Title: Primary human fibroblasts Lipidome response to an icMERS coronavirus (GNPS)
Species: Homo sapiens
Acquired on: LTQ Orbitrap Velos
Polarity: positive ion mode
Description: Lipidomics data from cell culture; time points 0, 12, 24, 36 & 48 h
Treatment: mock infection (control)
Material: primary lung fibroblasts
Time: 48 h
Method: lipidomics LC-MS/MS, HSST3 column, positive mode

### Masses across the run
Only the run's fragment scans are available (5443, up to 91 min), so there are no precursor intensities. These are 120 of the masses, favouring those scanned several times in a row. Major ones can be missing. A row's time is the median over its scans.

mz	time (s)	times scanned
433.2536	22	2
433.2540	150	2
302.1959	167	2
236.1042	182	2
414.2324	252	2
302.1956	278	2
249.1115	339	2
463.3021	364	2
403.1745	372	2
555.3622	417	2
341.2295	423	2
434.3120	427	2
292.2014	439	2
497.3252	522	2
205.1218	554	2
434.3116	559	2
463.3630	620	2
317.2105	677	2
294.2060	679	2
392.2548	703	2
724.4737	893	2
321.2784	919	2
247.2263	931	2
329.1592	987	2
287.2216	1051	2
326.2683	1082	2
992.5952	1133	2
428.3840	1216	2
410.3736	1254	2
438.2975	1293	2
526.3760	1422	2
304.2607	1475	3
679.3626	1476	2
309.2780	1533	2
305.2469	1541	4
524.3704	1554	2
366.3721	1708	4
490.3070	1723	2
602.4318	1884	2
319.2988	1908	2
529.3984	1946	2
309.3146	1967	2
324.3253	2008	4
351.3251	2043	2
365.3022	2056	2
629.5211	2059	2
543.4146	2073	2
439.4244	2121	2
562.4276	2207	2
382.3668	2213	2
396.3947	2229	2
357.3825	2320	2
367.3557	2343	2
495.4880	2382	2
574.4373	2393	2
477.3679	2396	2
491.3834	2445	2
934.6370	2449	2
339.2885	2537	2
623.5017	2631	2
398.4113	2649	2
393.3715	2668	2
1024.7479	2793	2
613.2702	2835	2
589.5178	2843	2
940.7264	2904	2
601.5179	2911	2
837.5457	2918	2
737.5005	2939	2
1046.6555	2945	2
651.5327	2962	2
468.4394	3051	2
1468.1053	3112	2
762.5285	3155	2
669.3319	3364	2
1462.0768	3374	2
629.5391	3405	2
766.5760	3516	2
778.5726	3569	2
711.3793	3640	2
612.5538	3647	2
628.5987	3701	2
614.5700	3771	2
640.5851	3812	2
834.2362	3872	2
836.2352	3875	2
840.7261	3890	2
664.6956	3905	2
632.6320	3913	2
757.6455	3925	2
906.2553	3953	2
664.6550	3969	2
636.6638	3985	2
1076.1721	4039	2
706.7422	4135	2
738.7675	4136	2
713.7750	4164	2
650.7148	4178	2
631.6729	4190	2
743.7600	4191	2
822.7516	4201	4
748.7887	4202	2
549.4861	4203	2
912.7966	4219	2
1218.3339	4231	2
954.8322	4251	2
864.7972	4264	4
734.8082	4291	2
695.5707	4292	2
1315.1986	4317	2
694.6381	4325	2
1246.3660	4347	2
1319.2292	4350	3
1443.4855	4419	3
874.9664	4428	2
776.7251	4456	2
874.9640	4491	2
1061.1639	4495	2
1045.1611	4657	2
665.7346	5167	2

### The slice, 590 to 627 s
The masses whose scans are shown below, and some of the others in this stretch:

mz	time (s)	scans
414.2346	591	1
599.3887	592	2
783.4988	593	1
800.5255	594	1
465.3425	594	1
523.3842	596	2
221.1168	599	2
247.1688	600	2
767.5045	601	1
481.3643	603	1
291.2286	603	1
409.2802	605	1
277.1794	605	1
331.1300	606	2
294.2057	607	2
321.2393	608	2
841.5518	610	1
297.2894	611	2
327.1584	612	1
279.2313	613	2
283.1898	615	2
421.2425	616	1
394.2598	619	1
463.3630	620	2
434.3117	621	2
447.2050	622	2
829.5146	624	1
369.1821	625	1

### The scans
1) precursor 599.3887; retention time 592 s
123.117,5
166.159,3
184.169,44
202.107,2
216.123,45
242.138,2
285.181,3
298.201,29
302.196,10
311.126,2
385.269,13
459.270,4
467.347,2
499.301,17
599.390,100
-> Candidate ion formulas, none certain: C31H55N2O9+ 0.09. Fragments with one fitting formula: 166.159 C11H20N+, 123.117 C9H15+.

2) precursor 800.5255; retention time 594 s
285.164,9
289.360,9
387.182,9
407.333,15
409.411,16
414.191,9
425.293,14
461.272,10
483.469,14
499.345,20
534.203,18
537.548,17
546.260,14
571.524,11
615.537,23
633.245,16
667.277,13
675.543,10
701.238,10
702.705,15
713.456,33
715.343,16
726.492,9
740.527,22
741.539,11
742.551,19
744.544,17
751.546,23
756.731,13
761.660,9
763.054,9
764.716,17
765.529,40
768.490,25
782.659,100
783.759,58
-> Ion formula C42H70N7O8+; adduct and structure open. Another ion of the same compound would help confirm this. Much of the strong signal is not assigned to this ion.

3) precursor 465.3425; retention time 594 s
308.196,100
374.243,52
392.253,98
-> Candidate ion formulas, none certain: C25H45N4O4+ 0.19.

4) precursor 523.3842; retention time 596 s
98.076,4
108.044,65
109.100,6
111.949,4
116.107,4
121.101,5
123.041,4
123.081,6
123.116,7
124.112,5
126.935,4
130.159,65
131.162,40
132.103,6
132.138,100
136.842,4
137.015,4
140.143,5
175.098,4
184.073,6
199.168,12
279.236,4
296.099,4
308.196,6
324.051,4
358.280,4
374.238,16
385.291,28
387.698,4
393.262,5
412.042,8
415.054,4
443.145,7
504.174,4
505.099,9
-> Fragments with one fitting formula: 132.138 C7H18NO+, 130.159 C8H20N+, 123.116 C9H15+, 123.081 C8H11O+, 109.100 C8H13+.

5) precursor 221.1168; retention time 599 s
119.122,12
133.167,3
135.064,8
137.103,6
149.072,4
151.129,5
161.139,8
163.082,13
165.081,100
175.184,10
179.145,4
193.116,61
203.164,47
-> Ion formula C13H17O3+; adduct and structure open. This scan alone may not settle the call. Much of the strong signal is not assigned to this ion.

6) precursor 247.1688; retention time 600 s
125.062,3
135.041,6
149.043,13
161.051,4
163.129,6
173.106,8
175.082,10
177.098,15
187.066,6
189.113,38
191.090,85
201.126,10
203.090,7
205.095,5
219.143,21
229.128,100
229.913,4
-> Ion formula C16H23O2+; adduct and structure open. This scan alone may not settle the call. Much of the strong signal is not assigned to this ion.

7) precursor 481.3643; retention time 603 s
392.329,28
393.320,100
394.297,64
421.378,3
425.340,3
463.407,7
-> Candidate ion formulas, none certain: C25H54O6P+ 0.44.

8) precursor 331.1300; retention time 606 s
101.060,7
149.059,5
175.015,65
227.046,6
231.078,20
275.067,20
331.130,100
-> Ion formula probably C15H24O6P+.
Chance of each structure for C15H23O6P [M+H]+:
- CCCCOP(=O)(OCC1(CO)COC1)Oc1ccccc1 (in silico) (0.15)
- something else (0.85)

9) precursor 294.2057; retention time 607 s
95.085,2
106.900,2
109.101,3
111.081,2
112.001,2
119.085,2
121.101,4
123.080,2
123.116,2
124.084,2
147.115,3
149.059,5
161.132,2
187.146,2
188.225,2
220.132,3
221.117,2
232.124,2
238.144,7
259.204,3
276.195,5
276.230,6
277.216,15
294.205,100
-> Likely formula C17H27NO3 ([M+H]+, ion C17H28NO3+).

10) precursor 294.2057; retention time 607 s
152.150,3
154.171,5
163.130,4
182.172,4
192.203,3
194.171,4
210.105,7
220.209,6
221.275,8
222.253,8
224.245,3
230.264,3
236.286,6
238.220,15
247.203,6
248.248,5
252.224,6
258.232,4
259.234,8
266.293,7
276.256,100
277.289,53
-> Ion formula probably C17H28NO3+. Much of the strong signal is not assigned to this ion.

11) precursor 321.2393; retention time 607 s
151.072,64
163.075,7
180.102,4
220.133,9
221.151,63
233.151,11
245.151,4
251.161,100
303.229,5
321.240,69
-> Ion formula probably C18H34NaO3+. This spectrum alone may not be enough to confirm it.

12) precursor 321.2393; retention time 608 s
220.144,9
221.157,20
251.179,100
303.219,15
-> Candidate ion formulas, none certain: C20H33O3+ 0.12.

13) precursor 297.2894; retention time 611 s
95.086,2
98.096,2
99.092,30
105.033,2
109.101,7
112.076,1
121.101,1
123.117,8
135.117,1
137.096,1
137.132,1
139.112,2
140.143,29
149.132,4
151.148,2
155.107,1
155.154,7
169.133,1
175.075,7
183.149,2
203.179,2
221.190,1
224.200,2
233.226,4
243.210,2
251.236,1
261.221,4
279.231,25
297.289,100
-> Likely formula C18H36N2O ([M+H]+, ion C18H37N2O+).
Chance of each structure for C18H36N2O [M+H]+:
- N-(2,2,6,6-tetramethylpiperidin-4-yl)nonanamide, CCCCCCCCC(=O)NC1CC(C)(C)NC(C)(C)C1 (0.16)
- CC1(C)CC(OC2CC(C)(C)NC(C)(C)C2)CC(C)(C)N1 (0.14)
- CC1(C)CCCC(C)(C)N1N1C(C)(C)CC(O)CC1(C)C (0.10)
- something else (0.60)

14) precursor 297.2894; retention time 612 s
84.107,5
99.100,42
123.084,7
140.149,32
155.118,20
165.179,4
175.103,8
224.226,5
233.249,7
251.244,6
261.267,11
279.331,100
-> Ion formula C18H37N2O+; adduct and structure open. This scan alone may not settle the call. Much of the strong signal is not assigned to this ion.

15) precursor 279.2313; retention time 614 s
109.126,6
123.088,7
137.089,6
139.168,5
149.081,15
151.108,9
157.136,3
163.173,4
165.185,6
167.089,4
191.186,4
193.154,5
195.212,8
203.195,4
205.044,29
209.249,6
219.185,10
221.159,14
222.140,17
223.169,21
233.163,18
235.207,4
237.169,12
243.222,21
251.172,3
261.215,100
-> Ion formula probably C18H31O2+. Much of the strong signal is not assigned to this ion.

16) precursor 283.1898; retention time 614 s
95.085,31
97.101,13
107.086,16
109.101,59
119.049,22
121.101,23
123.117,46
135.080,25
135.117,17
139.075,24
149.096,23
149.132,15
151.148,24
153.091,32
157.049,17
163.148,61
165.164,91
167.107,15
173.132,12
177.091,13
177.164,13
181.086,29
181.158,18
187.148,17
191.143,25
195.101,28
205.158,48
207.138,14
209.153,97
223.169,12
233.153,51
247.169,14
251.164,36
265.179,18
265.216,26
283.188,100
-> Likely formula C16H26O4 ([M+H]+, ion C16H27O4+).

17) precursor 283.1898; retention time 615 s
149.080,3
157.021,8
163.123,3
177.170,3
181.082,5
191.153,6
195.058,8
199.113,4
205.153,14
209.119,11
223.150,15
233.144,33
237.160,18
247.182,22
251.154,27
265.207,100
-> Ion formula probably C16H27O4+. This scan alone may not settle the call. Much of the strong signal is not assigned to this ion.

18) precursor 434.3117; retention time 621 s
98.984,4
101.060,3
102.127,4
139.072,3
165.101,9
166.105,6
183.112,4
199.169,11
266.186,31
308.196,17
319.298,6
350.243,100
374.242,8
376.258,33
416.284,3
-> No confident match or formula.

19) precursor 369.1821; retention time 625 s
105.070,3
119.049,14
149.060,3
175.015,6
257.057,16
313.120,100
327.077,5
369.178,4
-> Ion formula probably C21H25N2O4+.

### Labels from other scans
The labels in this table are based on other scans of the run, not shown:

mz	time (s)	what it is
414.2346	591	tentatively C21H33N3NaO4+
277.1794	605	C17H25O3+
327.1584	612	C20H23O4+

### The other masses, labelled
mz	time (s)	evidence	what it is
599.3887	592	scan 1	no label
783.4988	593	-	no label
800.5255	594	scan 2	probably C42H70N7O8+ (the spectrum may be mixed)
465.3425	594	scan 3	no label
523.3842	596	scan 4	no label
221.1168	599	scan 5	probably C13H17O3+ (the spectrum may be mixed)
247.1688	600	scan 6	probably C16H23O2+ (the spectrum may be mixed)
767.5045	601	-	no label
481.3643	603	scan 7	no label
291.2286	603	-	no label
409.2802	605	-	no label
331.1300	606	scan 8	tentatively C15H24O6P+
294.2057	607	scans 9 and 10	probably C17H27NO3 [M+H]+
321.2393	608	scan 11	tentatively C18H34NaO3+
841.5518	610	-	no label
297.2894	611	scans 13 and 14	probably C18H36N2O [M+H]+
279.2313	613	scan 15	tentatively C18H31O2+ (the spectrum may be mixed)
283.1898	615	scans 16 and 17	probably C16H26O4 [M+H]+
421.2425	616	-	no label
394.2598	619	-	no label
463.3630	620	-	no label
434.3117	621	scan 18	no label
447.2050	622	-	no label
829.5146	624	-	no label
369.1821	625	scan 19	tentatively C21H25N2O4+